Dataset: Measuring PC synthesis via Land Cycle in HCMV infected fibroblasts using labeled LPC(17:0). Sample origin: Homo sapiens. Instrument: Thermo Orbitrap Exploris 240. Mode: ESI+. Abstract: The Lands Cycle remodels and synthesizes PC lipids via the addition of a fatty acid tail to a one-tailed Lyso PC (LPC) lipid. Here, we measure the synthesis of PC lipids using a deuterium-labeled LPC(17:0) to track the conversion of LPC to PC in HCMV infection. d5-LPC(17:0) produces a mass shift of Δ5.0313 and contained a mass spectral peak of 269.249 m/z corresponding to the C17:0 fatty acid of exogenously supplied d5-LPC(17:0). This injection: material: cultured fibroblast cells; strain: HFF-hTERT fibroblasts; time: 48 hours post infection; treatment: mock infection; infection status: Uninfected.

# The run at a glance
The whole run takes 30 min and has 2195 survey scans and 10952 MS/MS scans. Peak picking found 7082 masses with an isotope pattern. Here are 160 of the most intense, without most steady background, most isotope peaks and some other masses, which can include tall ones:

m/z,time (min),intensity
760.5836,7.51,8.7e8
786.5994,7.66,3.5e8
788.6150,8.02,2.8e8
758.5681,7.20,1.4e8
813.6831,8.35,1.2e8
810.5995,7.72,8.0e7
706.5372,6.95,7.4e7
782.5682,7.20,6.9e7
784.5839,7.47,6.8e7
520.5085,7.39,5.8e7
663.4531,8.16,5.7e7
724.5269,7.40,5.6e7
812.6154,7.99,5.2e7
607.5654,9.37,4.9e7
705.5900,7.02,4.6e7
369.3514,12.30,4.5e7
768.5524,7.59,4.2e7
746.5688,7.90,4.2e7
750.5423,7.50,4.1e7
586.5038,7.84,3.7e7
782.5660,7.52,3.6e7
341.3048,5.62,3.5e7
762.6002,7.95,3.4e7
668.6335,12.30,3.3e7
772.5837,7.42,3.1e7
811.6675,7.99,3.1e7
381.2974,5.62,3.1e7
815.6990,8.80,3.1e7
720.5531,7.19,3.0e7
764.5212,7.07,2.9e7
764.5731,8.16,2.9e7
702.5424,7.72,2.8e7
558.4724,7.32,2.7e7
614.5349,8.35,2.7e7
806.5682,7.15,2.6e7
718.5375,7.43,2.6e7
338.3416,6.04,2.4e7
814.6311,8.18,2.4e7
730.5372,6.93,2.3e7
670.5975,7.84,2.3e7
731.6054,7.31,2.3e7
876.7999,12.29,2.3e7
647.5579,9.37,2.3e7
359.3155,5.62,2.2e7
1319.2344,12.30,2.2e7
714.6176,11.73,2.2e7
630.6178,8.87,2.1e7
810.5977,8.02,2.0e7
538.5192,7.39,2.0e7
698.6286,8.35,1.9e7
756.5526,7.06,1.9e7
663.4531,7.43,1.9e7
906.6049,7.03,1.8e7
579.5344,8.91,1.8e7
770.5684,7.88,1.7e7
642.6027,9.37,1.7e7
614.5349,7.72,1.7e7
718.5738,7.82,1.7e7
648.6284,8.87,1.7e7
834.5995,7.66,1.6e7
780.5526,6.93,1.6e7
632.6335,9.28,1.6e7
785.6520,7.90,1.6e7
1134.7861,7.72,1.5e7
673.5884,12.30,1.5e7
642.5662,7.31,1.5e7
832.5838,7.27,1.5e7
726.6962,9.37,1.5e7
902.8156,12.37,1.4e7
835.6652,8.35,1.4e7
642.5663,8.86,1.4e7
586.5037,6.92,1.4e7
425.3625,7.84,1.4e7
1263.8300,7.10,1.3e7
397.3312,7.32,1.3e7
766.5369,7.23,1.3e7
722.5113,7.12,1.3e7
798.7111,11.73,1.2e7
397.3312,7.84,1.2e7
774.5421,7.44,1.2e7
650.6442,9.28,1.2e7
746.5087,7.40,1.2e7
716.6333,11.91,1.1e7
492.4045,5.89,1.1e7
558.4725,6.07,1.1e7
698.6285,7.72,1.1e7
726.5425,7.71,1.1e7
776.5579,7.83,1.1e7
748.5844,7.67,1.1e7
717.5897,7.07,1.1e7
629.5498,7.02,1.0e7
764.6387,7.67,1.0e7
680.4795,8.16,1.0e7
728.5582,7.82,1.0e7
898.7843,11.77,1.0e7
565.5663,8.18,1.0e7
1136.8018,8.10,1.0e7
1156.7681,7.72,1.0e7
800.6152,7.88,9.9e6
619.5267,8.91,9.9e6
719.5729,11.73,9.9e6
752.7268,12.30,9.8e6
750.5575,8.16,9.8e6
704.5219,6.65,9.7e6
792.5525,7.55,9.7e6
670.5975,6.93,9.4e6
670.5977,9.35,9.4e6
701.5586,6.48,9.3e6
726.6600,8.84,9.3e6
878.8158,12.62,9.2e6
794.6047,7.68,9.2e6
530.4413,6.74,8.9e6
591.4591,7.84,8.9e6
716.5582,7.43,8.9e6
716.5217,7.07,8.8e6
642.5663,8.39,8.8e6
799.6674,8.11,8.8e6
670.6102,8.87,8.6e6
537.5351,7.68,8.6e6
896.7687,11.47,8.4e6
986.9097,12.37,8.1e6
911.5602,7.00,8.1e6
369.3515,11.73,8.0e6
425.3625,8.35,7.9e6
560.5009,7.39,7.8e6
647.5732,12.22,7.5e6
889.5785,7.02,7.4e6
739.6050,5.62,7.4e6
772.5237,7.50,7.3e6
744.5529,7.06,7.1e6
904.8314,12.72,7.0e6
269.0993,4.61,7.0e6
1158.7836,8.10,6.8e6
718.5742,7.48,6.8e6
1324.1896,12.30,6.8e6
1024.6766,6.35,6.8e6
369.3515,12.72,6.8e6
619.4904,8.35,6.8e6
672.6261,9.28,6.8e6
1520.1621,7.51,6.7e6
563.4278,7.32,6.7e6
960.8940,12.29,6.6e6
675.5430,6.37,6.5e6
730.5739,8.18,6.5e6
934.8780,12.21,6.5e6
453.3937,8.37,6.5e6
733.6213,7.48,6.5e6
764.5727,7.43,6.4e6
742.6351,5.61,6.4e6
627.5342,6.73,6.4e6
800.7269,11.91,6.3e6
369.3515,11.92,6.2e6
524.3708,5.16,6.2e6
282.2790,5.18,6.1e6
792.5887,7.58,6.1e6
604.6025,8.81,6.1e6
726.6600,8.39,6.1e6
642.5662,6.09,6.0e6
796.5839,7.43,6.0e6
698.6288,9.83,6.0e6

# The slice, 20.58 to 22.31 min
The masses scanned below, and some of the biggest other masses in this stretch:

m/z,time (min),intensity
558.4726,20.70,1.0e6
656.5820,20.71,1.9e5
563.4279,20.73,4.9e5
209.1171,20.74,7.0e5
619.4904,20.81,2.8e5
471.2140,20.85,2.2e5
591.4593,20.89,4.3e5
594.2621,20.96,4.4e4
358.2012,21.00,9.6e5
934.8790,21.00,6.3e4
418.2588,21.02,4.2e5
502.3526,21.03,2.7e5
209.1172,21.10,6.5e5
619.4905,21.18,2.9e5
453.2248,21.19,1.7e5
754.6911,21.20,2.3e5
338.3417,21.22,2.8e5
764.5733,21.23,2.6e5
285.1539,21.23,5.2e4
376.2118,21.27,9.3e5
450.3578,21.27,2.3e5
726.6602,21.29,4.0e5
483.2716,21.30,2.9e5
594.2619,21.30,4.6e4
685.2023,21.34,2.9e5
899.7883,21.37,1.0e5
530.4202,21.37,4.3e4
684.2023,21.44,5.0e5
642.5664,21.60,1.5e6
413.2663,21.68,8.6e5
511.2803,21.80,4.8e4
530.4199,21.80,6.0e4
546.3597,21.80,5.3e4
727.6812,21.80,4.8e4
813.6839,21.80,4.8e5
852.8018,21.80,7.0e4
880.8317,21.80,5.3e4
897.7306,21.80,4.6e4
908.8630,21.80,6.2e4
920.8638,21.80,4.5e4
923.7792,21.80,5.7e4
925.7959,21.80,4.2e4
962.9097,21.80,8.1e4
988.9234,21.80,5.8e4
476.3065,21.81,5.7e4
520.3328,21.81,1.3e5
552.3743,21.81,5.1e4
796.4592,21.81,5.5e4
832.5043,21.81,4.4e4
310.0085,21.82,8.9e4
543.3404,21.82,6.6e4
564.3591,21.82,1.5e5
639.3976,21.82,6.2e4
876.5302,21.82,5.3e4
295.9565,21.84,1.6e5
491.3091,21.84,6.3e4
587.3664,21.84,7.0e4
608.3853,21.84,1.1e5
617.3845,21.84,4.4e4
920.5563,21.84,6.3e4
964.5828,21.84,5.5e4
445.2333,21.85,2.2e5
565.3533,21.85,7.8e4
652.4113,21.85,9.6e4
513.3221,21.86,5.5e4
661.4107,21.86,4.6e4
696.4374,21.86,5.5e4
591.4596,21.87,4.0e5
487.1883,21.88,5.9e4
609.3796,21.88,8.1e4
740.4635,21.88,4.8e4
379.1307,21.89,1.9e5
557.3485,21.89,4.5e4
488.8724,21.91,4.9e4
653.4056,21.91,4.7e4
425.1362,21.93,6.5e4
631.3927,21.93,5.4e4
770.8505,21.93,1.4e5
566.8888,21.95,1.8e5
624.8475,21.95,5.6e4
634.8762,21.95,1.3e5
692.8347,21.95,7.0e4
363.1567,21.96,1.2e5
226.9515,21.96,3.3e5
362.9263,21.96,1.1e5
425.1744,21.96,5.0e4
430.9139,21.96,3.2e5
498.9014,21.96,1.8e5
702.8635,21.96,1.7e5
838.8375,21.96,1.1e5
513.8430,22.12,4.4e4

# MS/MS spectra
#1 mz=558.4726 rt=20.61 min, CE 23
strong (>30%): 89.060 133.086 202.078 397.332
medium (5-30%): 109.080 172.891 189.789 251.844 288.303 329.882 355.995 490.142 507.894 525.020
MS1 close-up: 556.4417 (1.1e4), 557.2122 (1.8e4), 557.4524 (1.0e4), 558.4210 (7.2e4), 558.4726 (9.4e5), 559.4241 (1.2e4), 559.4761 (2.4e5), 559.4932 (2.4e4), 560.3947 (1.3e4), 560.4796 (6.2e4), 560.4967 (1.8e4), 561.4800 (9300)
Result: Ion formula C32H64NO6+; adduct and structure open. This scan alone may not settle the call. Much of the strong signal is not assigned to this ion.

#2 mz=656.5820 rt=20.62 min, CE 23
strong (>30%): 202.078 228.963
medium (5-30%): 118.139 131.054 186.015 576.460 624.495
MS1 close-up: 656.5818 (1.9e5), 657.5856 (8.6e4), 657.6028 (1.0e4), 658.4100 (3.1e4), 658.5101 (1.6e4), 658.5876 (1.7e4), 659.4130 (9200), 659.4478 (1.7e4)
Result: Tentative composition C39H78NO6+.

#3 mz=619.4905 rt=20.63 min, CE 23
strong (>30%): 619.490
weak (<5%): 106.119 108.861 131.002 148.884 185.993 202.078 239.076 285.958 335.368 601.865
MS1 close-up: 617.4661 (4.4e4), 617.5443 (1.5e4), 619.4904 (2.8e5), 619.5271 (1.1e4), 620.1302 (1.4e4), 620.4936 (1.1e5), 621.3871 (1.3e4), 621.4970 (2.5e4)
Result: Tentative composition C36H68NaO6+. This scan alone may not settle the call.

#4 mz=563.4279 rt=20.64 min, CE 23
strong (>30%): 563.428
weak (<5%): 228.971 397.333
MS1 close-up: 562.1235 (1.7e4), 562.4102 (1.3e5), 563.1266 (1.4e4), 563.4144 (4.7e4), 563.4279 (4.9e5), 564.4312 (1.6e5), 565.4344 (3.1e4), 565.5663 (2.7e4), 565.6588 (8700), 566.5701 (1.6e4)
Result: Tentative composition C32H60NaO6+.

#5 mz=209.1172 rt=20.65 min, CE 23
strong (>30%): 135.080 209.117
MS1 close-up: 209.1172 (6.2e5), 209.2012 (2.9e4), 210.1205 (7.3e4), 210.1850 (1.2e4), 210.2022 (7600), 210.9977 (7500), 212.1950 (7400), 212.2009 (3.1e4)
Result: Ion C12H17O3+, likely [M+H]+ of C12H16O3; structure open. Estimated probability 0.78.
Annotated peaks:
- 209.117 C12H17O3+ precursor
- 135.080 C9H11O+

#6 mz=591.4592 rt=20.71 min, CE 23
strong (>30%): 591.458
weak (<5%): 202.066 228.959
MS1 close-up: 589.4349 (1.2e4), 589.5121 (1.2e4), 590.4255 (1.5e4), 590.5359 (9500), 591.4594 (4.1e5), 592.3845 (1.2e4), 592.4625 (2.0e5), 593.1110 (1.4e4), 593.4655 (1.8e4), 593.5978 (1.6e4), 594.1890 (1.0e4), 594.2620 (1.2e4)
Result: Ion formula C34H64NaO6+; adduct and structure open. This ion alone may not settle the call.

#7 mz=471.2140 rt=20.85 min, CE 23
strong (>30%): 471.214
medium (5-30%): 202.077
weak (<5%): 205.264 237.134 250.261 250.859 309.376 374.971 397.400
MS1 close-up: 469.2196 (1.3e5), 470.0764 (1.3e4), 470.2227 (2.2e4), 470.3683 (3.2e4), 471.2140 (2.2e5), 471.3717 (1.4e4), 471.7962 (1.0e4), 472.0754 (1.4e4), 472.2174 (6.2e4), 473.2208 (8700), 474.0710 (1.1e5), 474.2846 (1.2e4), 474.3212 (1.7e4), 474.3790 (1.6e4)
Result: Candidate ion formulas, none certain: C23H36O8P+ 0.23. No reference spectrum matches.

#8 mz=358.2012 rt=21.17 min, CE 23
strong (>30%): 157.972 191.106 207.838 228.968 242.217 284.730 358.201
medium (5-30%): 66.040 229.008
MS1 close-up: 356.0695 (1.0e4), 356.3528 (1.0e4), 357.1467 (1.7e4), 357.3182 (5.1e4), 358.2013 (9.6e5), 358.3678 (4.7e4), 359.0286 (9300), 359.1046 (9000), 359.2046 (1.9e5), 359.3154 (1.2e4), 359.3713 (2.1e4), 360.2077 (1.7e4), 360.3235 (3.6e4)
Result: Tentative composition C21H28NO4+.

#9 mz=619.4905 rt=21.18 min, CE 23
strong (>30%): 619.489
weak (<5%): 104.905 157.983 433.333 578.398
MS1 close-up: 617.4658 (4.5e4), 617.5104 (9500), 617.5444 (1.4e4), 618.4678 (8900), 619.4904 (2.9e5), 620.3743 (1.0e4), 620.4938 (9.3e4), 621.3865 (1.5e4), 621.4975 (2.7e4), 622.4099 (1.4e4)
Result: Tentative composition C36H68NaO6+.

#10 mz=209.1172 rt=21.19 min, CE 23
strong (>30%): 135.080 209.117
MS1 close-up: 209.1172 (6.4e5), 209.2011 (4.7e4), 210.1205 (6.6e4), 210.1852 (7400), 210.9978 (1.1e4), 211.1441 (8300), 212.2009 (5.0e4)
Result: Ion C12H17O3+, likely [M+H]+ of C12H16O3; structure open. Estimated probability 0.84.
Annotated peaks:
- 209.117 C12H17O3+ precursor
- 135.080 C9H11O+

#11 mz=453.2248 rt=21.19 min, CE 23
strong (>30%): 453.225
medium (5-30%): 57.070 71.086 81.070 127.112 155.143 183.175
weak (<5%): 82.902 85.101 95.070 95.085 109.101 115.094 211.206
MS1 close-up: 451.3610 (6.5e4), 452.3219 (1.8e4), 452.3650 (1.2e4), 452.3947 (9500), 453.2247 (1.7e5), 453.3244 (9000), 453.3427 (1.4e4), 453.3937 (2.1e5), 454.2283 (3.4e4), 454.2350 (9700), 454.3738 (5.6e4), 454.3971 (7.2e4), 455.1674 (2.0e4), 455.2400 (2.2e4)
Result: Candidate ion formulas, none certain: C20H38O9P+ 0.53; C25H34NaO6+ 0.10. The first would be C20H37O9P as [M+H]+. Under C20H38O9P+: fragment formulas: 211.206 C14H27O+, 183.175 C12H23O+, 155.143 C10H19O+, 127.112 C8H15O+, 109.101 C8H13+, 95.085 C7H11+, 85.101 C6H13+, 81.070 C6H9+, 71.086 C5H11+, 57.070 C4H9+. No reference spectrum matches. The spectrum may be mixed.

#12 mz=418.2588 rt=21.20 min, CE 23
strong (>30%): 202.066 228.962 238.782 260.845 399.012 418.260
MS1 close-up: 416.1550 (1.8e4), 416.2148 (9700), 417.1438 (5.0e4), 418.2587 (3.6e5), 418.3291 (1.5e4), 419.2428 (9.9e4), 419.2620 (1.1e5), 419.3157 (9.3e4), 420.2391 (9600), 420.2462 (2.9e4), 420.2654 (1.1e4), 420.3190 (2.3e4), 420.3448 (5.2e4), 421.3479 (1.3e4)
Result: Tentative composition C24H36NO5+.

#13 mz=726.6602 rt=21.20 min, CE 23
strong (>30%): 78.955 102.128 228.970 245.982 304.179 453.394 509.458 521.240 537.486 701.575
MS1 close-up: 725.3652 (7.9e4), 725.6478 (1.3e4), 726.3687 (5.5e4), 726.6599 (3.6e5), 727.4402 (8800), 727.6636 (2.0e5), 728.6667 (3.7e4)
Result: Tentative composition C44H88NO6+.

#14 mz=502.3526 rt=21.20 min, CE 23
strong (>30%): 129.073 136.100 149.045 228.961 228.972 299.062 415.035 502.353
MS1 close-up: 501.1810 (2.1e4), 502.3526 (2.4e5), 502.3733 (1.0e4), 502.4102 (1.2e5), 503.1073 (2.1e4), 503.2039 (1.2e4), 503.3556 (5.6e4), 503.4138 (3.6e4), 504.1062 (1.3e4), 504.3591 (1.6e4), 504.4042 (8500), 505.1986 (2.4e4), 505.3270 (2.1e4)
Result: Likely siloxane background ion. Estimated probability 0.95.

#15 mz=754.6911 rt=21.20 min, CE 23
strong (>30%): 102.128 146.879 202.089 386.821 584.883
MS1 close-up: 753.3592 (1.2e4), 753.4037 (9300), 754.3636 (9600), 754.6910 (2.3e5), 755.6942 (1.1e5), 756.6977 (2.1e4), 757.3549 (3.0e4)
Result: Ion formula C46H92NO6+; adduct and structure open.

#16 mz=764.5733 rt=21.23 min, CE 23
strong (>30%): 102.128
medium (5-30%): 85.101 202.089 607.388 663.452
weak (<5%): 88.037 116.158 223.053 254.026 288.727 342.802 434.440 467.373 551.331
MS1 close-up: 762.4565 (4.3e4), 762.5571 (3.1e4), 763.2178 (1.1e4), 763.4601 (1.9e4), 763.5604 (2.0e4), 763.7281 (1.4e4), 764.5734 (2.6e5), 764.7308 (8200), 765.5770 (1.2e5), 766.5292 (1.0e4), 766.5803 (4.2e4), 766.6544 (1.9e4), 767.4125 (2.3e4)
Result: No confident formula. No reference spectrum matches.

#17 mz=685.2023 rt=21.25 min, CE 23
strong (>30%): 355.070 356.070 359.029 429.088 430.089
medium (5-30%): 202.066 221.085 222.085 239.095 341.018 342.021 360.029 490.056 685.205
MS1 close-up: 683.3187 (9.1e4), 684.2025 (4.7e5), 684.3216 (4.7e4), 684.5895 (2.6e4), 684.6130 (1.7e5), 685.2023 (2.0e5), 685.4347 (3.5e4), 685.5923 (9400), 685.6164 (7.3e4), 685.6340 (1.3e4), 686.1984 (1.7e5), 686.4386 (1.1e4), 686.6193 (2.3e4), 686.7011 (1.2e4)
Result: Likely siloxane background ion. Estimated probability 0.95. The spectrum may be mixed.

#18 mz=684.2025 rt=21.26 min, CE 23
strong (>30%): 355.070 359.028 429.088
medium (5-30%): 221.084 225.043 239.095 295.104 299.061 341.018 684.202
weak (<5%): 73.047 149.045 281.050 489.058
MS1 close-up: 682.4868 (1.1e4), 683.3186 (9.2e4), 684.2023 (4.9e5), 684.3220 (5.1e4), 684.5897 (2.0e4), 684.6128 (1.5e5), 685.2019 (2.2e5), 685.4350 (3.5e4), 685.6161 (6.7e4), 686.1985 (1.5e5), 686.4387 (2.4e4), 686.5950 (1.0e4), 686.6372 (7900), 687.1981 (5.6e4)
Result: Likely siloxane background ion. Estimated probability 0.95.

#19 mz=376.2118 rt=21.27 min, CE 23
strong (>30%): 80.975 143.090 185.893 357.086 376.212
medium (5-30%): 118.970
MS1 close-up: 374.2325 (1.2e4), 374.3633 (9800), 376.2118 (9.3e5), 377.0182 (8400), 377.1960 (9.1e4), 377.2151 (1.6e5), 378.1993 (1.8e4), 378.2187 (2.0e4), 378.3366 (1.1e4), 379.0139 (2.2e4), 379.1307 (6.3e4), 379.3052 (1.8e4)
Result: Tentative composition C21H30NO5+. This scan alone may not settle the call. Much of the strong signal is not assigned to this ion.

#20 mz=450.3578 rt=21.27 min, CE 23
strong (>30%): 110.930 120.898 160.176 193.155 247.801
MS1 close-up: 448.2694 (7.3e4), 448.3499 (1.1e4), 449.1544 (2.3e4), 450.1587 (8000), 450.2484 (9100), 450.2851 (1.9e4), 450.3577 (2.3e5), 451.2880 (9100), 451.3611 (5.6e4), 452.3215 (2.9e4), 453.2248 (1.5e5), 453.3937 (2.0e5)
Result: Tentative composition C27H48NO4+. Much of the strong signal is not assigned to this ion.

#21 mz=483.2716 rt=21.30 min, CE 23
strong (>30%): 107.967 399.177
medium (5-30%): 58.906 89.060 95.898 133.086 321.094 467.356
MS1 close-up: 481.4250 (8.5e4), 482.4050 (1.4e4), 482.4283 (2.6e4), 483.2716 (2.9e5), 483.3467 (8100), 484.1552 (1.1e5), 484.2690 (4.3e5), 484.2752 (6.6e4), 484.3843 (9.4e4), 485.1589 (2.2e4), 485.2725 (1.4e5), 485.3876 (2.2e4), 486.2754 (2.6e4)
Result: No confident formula. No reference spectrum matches.

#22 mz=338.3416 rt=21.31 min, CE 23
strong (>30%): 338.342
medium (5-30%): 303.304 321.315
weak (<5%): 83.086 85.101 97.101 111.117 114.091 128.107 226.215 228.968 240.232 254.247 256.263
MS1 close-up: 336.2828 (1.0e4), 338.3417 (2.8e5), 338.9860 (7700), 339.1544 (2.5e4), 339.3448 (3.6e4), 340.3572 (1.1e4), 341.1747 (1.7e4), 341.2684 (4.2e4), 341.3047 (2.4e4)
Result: A weak lead: FA 22:1 amide, C22H43NO, [M+H]+. Estimated probability 0.67.
Annotated peaks:
- 338.342 C22H44NO+ precursor
- 321.315 C22H41O+
- 303.304 C22H39+
- 256.263 C16H34NO+
- 254.247 C16H32NO+
- 240.232 C15H30NO+
- 128.107 C7H14NO+
- 114.091 C6H12NO+
- 111.117 C8H15+
- 97.101 C7H13+
- 85.101 C6H13+
- 83.086 C6H11+

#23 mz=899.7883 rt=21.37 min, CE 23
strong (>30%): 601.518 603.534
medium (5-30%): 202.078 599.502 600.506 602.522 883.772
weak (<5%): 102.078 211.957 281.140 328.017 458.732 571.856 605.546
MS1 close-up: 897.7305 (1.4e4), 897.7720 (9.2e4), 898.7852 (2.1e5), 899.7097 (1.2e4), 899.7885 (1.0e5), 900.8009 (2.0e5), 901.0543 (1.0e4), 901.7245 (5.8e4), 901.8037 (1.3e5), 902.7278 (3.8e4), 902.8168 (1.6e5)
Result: Tentative composition C57H104NO6+.

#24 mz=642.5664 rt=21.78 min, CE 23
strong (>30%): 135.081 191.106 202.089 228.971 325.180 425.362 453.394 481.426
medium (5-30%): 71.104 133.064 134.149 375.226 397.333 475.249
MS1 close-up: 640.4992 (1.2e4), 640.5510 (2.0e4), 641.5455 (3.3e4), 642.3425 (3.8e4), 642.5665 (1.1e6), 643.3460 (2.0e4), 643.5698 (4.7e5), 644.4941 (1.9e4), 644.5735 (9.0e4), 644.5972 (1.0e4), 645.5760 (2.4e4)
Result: Tentative composition C38H76NO6+.
Annotated peaks:
- 481.426 C30H57O4+
- 453.394 C28H53O4+
- 425.362 C26H49O4+
- 191.106 C12H15O2+
- 135.081 C9H11O+
- 133.064 C9H9O+

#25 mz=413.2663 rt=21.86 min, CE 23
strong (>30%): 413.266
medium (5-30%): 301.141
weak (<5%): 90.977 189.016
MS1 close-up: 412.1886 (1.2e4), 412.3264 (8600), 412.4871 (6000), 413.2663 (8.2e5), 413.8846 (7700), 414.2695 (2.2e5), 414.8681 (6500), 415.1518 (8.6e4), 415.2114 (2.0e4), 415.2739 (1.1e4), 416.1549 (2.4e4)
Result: Ion formula C24H38NaO4+; adduct and structure open. Estimated probability 0.95. Likely class: Benzene and substituted derivatives.
Annotated peaks:
- 413.266 C24H38NaO4+ precursor
- 301.141 C16H22NaO4+
- 189.016 C8H6NaO4+

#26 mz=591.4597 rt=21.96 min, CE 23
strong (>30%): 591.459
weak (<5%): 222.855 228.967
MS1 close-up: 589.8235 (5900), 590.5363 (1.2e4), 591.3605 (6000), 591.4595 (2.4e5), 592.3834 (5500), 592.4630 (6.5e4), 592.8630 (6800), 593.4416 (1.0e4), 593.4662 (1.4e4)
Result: Ion formula C34H64NaO6+; adduct and structure open. This ion alone may not settle the call.

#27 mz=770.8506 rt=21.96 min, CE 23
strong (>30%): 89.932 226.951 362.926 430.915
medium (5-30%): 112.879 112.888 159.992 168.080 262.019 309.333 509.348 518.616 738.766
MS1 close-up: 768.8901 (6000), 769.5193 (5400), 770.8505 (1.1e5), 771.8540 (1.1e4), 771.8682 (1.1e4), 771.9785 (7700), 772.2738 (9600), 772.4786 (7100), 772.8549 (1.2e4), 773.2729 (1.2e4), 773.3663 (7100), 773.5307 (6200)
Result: Likely salt cluster ion. This scan alone may not settle the call. Estimated probability 0.88.

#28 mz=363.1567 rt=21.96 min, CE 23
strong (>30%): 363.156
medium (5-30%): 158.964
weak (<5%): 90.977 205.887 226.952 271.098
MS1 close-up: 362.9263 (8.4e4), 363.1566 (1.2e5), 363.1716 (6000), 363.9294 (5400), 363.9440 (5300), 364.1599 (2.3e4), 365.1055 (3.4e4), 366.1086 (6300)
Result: Tentative composition C21H24NaO4+. This ion alone may not settle the call.

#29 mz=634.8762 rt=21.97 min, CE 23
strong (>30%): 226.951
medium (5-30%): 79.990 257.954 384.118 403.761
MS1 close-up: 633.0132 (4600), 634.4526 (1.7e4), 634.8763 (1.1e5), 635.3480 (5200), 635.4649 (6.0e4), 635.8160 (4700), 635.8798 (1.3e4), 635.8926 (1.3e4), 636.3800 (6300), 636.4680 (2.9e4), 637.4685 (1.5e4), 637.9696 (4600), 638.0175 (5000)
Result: Likely salt cluster ion. Estimated probability 0.65.

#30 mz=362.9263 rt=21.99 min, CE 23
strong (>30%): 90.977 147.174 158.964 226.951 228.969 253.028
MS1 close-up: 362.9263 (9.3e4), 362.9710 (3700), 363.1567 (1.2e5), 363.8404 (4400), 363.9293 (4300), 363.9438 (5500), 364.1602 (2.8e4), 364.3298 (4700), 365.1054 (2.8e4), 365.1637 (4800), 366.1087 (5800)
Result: Likely salt cluster ion. Estimated probability 0.80. The spectrum may be mixed.

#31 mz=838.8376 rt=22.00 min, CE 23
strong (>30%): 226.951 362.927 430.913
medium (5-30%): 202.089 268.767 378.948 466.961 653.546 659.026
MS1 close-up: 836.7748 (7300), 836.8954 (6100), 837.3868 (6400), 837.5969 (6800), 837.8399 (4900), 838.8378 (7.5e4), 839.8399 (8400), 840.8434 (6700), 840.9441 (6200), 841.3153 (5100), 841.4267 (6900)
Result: Likely salt cluster ion. Estimated probability 0.73.

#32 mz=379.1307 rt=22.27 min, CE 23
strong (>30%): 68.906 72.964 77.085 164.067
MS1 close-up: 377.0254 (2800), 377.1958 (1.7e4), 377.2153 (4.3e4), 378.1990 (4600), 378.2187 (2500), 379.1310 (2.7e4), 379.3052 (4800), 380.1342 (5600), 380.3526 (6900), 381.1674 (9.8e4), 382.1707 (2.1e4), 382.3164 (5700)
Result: Tentative composition C21H24KO4+. This ion alone may not settle the call. Much of the strong signal is not assigned to this ion.

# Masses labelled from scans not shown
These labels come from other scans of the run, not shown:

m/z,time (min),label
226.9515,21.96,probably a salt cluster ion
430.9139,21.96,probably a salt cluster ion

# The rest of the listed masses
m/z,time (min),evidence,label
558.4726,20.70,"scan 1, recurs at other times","probably C32H64NO6+ (the spectrum may be mixed) (perhaps background, or a peak's tail)"
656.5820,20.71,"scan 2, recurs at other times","tentatively C39H78NO6+ (perhaps background, or a peak's tail)"
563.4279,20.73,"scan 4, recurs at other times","tentatively C32H60NaO6+ (perhaps background, or a peak's tail)"
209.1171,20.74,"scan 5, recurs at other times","probably C12H16O3 [M+H]+ (perhaps background, or a peak's tail)"
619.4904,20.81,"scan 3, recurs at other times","tentatively C36H68NaO6+ (perhaps background, or a peak's tail)"
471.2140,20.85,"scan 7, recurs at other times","unknown (perhaps background, or a peak's tail)"
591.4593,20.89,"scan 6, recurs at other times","probably C34H64NaO6+ (perhaps background, or a peak's tail)"
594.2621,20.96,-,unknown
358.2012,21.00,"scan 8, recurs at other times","tentatively C21H28NO4+ (perhaps background, or a peak's tail)"
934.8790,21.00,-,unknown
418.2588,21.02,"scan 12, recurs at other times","tentatively C24H36NO5+ (perhaps background, or a peak's tail)"
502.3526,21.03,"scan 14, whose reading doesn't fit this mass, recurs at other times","unknown (perhaps background, or a peak's tail)"
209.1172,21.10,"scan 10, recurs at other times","probably C12H16O3 [M+H]+ (perhaps background, or a peak's tail)"
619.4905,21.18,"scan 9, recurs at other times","tentatively C36H68NaO6+ (perhaps background, or a peak's tail)"
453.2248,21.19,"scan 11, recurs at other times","unknown (perhaps background, or a peak's tail)"
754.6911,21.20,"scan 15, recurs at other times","probably C46H92NO6+ (perhaps background, or a peak's tail)"
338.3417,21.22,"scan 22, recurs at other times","tentatively FA 22:1 amide, C22H43NO [M+H]+, usually a lab contaminant (perhaps background, or a peak's tail)"
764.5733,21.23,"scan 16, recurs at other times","unknown (perhaps background, or a peak's tail)"
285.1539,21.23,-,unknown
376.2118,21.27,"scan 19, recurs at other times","tentatively C21H30NO5+ (the spectrum may be mixed) (perhaps background, or a peak's tail)"
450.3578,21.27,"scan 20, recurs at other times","tentatively C27H48NO4+ (the spectrum may be mixed) (perhaps background, or a peak's tail)"
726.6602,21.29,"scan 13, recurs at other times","tentatively C44H88NO6+ (perhaps background, or a peak's tail)"
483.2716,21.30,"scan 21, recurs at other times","unknown (perhaps background, or a peak's tail)"
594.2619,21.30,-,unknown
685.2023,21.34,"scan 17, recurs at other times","probably a siloxane background ion (perhaps background, or a peak's tail)"
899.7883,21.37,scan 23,perhaps an isotope peak of C57H104NO6+
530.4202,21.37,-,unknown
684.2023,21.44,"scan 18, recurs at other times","probably a siloxane background ion (perhaps background, or a peak's tail)"
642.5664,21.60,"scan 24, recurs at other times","tentatively C38H76NO6+ (perhaps background, or a peak's tail)"
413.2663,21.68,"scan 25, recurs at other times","C24H38NaO4+ (perhaps background, or a peak's tail)"
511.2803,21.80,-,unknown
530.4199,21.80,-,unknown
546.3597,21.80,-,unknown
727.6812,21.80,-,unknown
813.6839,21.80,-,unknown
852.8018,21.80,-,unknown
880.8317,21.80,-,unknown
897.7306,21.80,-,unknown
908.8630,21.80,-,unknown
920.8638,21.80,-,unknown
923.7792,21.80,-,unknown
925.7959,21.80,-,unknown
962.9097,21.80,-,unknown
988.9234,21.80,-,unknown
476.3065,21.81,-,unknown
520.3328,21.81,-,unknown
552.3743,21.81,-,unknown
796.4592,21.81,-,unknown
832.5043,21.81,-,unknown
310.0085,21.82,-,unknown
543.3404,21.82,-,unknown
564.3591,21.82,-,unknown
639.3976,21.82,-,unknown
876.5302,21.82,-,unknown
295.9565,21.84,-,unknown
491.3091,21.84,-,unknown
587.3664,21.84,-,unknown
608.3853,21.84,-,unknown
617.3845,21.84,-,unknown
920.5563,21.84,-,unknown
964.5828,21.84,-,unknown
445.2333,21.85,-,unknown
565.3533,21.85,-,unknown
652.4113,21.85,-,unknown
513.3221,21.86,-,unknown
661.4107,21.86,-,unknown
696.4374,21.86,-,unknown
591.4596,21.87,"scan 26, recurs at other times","probably C34H64NaO6+ (perhaps background, or a peak's tail)"
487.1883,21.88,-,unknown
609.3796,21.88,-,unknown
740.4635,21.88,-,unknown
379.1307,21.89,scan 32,tentatively C21H24KO4+ (the spectrum may be mixed)
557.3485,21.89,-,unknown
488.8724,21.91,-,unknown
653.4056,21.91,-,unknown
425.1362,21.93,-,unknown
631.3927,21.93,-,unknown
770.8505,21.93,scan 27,probably a salt cluster ion
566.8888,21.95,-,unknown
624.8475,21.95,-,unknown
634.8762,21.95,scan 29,probably a salt cluster ion
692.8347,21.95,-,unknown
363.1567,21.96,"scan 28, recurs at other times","tentatively C21H24NaO4+ (perhaps background, or a peak's tail)"
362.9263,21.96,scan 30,probably a salt cluster ion
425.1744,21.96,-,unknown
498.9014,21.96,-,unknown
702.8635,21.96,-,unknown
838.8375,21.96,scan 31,probably a salt cluster ion
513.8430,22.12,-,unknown